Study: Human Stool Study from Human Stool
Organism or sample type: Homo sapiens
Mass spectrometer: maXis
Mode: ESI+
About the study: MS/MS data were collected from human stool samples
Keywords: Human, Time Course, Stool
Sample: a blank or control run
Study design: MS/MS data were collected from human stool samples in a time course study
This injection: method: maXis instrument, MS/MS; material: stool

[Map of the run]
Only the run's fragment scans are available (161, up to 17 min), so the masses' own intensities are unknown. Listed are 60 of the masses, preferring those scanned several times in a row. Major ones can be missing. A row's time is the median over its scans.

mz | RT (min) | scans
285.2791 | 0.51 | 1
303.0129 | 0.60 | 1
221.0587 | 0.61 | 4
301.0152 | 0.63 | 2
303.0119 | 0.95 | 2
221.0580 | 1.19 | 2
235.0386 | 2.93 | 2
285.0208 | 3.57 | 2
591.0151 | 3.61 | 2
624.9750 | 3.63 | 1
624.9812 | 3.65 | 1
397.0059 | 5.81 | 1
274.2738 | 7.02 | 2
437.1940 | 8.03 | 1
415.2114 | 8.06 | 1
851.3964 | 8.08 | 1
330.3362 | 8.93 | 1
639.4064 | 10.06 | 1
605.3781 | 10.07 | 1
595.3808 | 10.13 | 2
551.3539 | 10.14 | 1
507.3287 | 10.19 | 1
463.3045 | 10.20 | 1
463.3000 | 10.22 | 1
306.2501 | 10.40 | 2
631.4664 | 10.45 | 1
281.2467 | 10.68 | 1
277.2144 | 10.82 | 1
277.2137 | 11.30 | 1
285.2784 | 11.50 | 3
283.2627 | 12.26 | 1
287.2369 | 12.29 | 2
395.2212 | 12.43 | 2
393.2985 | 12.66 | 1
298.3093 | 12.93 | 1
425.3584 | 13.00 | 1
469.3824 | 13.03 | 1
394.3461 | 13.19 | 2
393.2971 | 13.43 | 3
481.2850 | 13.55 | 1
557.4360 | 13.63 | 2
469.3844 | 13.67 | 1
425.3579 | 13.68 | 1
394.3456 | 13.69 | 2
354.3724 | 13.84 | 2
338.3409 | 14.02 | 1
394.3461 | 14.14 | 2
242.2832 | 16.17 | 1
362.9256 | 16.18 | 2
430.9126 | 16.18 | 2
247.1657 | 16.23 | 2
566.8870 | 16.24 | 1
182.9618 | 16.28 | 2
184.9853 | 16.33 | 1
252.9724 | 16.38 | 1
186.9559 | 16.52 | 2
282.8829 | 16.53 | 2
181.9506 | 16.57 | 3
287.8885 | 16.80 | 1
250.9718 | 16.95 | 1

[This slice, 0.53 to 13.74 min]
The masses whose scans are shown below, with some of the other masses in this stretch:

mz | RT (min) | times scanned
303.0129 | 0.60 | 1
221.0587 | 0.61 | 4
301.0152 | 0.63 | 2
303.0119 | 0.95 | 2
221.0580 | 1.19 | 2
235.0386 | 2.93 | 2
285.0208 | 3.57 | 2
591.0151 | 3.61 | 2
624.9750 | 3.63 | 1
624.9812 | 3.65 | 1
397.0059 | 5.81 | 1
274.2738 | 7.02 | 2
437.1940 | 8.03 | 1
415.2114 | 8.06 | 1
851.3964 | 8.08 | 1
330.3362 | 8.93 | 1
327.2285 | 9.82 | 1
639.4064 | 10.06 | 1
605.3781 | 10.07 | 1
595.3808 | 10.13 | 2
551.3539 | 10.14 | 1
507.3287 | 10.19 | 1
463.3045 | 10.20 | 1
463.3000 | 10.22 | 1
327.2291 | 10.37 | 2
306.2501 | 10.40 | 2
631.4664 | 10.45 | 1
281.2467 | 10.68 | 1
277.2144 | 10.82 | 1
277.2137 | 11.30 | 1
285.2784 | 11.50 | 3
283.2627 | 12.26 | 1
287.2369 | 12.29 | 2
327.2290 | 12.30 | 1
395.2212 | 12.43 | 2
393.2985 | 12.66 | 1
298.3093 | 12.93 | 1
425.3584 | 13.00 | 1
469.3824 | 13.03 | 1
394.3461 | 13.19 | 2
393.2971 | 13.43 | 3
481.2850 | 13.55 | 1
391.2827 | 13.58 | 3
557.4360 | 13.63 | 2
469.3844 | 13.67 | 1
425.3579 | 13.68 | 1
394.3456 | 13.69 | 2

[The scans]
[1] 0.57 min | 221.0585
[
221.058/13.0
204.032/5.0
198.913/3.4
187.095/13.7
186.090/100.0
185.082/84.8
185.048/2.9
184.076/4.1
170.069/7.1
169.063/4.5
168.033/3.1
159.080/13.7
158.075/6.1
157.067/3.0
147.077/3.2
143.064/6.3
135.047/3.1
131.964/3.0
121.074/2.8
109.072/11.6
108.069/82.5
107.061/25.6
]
C10H10ClN4+; most likely C10H9ClN4 as [M+H]+. No structure assigned. This scan alone may not settle the call.
Peak assignments:
  221.058 precursor
  204.032 C10H7ClN3+ (loss of NH3)
  185.082 C10H9N4+ (loss of HCl)
  107.061 C6H7N2+ (loss of C4H3ClN2)
Ranked candidates for C10H9ClN4 [M+H]+:
  4-N-(6-chloropyridazin-3-yl)benzene-1,4-diamine, Nc1ccc(Nc2ccc(Cl)nn2)cc1 0.26
  4-N-(5-chloropyrimidin-2-yl)benzene-1,4-diamine, Nc1ccc(Nc2ncc(Cl)cn2)cc1 0.04
  Nc1ccc(Nc2nccc(Cl)n2)cc1 (in silico) 0.03
  not listed 0.67

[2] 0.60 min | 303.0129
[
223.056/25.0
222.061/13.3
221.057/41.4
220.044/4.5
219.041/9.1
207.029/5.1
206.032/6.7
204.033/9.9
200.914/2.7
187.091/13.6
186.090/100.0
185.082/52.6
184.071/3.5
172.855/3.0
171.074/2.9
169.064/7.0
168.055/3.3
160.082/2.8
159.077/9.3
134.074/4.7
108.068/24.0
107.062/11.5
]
Losses from the precursor: SO3 to 223.056. Ranked ion formulas (unconfirmed): C10H12ClN4OS2+, score 0.08.

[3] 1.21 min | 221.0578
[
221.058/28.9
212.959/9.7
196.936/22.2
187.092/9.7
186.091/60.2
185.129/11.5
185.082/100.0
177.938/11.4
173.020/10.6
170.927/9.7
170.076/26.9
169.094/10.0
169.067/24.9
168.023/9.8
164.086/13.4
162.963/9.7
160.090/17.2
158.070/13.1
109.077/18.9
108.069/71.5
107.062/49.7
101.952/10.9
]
Tentative composition C10H10ClN4+.
Peak assignments:
  221.058 precursor
  185.082 C10H9N4+ (loss of HCl)
  158.070 C9H8N3+ (loss of CH2ClN)
  109.077 C6H9N2+ (loss of C4HClN2)
  107.062 C6H7N2+ (loss of C4H3ClN2)
Ranked candidates for C10H9ClN4 [M+H]+:
  Cc1cc2cc3n(c2nn1)N=C(Cl)CC3 0.21
  not listed 0.79

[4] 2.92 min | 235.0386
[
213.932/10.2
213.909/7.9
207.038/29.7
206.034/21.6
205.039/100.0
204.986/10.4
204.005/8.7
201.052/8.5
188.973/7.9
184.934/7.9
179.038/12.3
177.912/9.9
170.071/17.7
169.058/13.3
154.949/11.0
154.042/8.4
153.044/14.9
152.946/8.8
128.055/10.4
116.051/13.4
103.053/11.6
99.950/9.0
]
Ranked ion formulas (unconfirmed): C10H8ClN4O+, score 0.10.

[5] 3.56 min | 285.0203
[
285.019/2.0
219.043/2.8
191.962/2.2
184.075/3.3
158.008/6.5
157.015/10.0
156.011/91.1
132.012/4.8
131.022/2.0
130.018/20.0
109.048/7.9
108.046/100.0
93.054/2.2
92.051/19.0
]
[M+H]+ of C10H9ClN4O2S, probably Sulfachloropyridazine, Nc1ccc(S(=O)(=O)Nc2ccc(Cl)nn2)cc1.
Peak assignments:
  285.019 precursor
  156.011 C6H6NO2S+ (*S(=O)(=O)c1ccc(N)cc1)
  132.012 C4H6NO2S+ (loss of C6H4ClN3)
  130.018 C4H5ClN3+ (*Nc1ccc(Cl)nn1)
  108.046 C6H6NO+ (loss of C4H4ClN3OS)
  92.051 C6H6N+ (*c1ccc(N)cc1)
Ranked candidates for C10H9ClN4O2S [M+H]+:
  Sulfachloropyridazine, Nc1ccc(S(=O)(=O)Nc2ccc(Cl)nn2)cc1 0.89
  Sulfaclozine, Nc1ccc(S(=O)(=O)Nc2cncc(Cl)n2)cc1 0.04
  not listed 0.07

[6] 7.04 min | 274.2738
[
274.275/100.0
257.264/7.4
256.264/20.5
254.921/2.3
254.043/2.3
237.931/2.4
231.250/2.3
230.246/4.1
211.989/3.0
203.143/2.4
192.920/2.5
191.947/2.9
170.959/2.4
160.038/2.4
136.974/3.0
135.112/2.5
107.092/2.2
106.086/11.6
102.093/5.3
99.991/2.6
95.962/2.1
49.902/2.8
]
Tentative composition C16H36NO2+.

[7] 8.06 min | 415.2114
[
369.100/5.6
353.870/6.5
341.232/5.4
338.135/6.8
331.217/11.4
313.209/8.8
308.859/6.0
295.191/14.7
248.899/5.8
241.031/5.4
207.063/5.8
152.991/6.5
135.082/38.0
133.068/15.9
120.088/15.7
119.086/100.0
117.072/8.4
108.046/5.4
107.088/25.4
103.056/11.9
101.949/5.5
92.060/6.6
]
C24H31O6+; most likely C24H30O6 as [M+H]+. No structure assigned.
Peak assignments:
  295.191 C17H27O4+ (loss of C7H4O2)
  207.063 C11H11O4+
  135.082 C9H11O+
  119.086 C9H11+
  117.072 C9H9+
  103.056 C8H7+
Ranked candidates:
  COCC(Cc1ccc(OC)c(OC)c1)C(COC)Cc1cc(OC)c2c(c1)OCO2 as [M+H-H2O]+ 0.15
  Dimethyldibenzylidene sorbitol, Cc1ccc(C2OC3COC(c4ccc(C)c(C)c4)OC3C(C(O)CO)O2)cc1C as [M+H]+ 0.04
  not listed 0.81

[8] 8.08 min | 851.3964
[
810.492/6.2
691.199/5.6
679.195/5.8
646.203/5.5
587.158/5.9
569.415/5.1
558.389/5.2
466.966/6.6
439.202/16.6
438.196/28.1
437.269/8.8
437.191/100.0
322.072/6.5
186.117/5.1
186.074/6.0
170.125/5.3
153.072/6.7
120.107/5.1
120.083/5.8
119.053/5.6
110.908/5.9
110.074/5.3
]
Comes out with scan 7, and the two masses fit one molecule, C24H30O6, as [M+H]+ there and [2M+Na]+ here. That would make the ion C48H60NaO12+.
Peak assignments:
  153.072 C12H9+

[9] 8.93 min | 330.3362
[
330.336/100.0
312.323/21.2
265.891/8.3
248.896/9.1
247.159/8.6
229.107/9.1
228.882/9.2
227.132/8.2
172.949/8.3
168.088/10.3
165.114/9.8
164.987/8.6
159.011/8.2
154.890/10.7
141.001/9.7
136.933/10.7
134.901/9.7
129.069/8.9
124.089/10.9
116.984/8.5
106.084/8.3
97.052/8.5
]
Tentative composition C20H44NO2+.

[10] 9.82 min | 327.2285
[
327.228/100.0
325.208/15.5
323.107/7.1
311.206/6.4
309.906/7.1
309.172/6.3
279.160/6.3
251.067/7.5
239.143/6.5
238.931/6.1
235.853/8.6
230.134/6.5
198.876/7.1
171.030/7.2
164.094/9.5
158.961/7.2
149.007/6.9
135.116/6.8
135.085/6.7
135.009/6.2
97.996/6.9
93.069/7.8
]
Tentative composition C22H31O2+. This scan alone may not settle the call.

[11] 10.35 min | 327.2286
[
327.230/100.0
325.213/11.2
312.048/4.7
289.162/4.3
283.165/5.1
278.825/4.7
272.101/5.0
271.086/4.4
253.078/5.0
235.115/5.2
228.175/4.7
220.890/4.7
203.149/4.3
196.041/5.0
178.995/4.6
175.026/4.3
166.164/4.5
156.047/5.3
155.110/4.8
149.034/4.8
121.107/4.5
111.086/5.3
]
Tentative composition C20H32NaO2+. This scan alone may not settle the call.

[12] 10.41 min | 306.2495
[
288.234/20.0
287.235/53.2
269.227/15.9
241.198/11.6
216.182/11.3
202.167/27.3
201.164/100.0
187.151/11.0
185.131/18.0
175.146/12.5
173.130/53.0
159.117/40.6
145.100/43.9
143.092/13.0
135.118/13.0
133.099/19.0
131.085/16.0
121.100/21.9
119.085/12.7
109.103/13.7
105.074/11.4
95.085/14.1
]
Ion formula C20H33O2+; adduct and structure open. The selected precursor is its M+1 isotope peak.

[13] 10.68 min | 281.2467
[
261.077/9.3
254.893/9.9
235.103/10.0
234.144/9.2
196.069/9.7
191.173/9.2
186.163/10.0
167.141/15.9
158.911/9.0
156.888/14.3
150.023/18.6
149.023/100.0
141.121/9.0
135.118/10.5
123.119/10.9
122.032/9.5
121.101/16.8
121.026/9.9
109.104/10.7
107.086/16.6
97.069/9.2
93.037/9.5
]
Tentative composition C18H33O2+. Much of the strong signal is not assigned to this ion.

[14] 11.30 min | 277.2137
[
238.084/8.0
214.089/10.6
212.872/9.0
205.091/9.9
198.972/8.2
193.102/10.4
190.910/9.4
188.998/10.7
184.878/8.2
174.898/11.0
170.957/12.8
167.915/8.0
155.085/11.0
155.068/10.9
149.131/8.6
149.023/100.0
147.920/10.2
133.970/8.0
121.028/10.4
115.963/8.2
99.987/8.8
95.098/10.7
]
Tentative composition C18H29O2+. This scan alone may not settle the call. Much of the strong signal is not assigned to this ion.

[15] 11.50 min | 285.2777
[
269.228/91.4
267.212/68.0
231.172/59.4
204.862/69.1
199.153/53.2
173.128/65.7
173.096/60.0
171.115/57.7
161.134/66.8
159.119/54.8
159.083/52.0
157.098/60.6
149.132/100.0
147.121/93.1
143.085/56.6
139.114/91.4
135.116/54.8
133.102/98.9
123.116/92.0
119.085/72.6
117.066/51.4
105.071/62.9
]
Tentative composition C18H37O2+. This scan alone may not settle the call. Much of the strong signal is not assigned to this ion.

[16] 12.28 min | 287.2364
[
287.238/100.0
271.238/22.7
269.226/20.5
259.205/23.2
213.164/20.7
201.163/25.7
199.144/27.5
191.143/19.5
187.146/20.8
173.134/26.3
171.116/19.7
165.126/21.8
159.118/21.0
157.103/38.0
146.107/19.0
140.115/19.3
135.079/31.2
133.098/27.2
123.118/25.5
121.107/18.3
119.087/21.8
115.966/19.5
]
Tentative composition C20H31O+.
Peak assignments:
  287.238 precursor
  269.226 C20H29+ (loss of H2O)
  259.205 C18H27O+ (loss of C2H4)
  213.164 C16H21+ (loss of C4H10O)
  201.163 C15H21+ (loss of C5H10O)
  191.143 C13H19O+ (loss of C7H12)
  187.146 C14H19+ (loss of C6H12O)
  173.134 C13H17+ (loss of C7H14O)
  171.116 C13H15+ (loss of C7H16O)
  165.126 C11H17O+ (loss of C9H14)
  159.118 C12H15+ (loss of C8H16O)
  157.103 C12H13+ (loss of C8H18O)
  135.079 C9H11O+ (loss of C11H20)
  123.118 C9H15+ (loss of C11H16O)
  119.087 C9H11+ (loss of C11H20O)
Ranked candidates for C20H30O [M+H]+:
  C=CC1(C)CCC2=C(CC(=O)C3C(C)(C)CCCC23C)C1 0.16
  C=CC1(C)CC(=O)C2=C(CCC3C(C)(C)CCCC23C)C1 0.03
  not listed 0.81

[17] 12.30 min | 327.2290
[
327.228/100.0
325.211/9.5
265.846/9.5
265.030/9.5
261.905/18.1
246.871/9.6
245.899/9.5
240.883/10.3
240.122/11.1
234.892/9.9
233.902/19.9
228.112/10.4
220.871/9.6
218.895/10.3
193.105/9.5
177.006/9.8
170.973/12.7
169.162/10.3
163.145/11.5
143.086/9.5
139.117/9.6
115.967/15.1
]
Tentative composition C20H32NaO2+. This scan alone may not settle the call.

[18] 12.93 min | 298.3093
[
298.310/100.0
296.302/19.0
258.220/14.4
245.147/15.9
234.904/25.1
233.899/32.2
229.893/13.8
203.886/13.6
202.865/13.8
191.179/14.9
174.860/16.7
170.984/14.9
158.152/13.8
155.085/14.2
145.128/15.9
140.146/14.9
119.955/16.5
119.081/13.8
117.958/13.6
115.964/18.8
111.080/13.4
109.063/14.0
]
Tentative composition C19H40NO+. This scan alone may not settle the call. Much of the strong signal is not assigned to this ion.

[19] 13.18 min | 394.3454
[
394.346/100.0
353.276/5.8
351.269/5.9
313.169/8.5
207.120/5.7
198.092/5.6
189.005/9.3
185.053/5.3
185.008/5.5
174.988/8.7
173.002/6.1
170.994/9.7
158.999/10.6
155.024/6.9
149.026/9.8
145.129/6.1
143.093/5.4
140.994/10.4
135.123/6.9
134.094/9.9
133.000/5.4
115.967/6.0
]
Tentative composition C28H44N+. This scan alone may not settle the call.

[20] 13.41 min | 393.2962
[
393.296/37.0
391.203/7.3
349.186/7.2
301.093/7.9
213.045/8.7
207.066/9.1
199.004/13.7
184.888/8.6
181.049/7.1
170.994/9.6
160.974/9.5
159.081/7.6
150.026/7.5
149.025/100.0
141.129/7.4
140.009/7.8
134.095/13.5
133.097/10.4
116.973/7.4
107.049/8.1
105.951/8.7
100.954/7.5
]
Tentative composition C22H42NaO4+. This scan alone may not settle the call.

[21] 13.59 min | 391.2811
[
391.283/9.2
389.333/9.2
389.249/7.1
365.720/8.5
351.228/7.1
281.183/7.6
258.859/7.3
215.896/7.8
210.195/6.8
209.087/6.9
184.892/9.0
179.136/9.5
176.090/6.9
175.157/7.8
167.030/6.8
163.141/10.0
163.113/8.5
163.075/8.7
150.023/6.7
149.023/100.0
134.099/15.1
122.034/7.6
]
Tentative composition C24H39O4+.
Peak assignments:
  391.283 precursor
  163.113 C11H15O+
  163.075 C10H11O2+
  149.023 C8H5O3+

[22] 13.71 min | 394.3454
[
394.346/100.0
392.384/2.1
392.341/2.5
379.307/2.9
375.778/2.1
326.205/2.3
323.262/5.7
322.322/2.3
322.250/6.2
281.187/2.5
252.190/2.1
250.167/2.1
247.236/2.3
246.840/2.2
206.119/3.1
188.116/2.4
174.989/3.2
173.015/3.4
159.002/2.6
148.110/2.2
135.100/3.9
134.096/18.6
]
Ranked ion formulas (unconfirmed): C28H44N+, score 0.30.

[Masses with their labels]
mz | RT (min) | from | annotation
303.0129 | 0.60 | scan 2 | not assigned
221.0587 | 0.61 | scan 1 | probably C10H9ClN4 [M+H]+
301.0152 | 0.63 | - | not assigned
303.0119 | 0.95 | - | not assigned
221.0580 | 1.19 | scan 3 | tentatively C10H10ClN4+
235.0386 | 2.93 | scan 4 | not assigned
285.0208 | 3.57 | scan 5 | likely Sulfachloropyridazine, C10H9ClN4O2S [M+H]+, often an added standard
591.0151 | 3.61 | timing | probably [2M+Na]+ of the molecule that gives 285.0208 (likely Sulfachloropyridazine), often an added standard
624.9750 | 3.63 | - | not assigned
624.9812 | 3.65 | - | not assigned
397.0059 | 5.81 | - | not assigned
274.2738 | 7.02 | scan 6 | tentatively C16H36NO2+
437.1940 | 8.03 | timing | probably [M+Na]+ of the molecule that gives 415.2114 (C24H30O6)
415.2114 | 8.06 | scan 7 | probably C24H30O6 [M+H]+
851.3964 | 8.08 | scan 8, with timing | probably [2M+Na]+ of the molecule that gives 415.2114 (C24H30O6)
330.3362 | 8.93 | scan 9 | tentatively C20H44NO2+
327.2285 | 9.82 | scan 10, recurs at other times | tentatively C22H31O2+ (perhaps background, or a peak's tail)
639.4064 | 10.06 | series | probably an ethoxylated polymer, one of a series 44.026 Da apart in neutral mass
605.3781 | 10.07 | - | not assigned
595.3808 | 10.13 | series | probably an ethoxylated polymer, one of a series 44.026 Da apart in neutral mass
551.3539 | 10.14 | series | probably an ethoxylated polymer, one of a series 44.026 Da apart in neutral mass
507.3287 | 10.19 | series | probably an ethoxylated polymer, one of a series 44.026 Da apart in neutral mass
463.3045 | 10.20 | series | probably an ethoxylated polymer, one of a series 44.026 Da apart in neutral mass
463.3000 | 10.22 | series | probably an ethoxylated polymer, one of a series 44.026 Da apart in neutral mass
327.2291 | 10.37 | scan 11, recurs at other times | tentatively C20H32NaO2+ (perhaps background, or a peak's tail)
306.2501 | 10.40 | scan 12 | perhaps an isotope peak of C20H33O2+
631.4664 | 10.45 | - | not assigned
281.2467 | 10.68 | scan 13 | tentatively C18H33O2+ (the spectrum may be mixed)
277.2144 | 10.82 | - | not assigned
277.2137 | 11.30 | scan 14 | tentatively C18H29O2+ (the spectrum may be mixed)
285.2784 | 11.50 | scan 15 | tentatively C18H37O2+ (the spectrum may be mixed)
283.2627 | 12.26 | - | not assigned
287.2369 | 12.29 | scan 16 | tentatively C20H31O+
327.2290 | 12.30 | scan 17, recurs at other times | tentatively C20H32NaO2+ (perhaps background, or a peak's tail)
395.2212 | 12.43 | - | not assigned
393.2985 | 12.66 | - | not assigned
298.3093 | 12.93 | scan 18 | tentatively C19H40NO+ (the spectrum may be mixed)
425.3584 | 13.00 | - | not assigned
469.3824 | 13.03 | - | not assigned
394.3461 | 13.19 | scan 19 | tentatively C28H44N+
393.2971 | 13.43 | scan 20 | tentatively C22H42NaO4+
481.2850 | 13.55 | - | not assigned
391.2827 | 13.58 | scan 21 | tentatively C24H39O4+
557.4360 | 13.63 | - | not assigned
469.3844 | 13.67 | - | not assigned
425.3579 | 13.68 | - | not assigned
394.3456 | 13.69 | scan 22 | not assigned

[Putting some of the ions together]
- At 3.57 min, 2 masses probably come from one molecule, likely Sulfachloropyridazine (C10H9ClN4O2S), often an added standard: 285.0208 [M+H]+ and 591.0151 [2M+Na]+.
- At 8.06 min, 3 masses probably come from one molecule, C24H30O6: 415.2114 [M+H]+, 437.1940 [M+Na]+ and 851.3964 [2M+Na]+.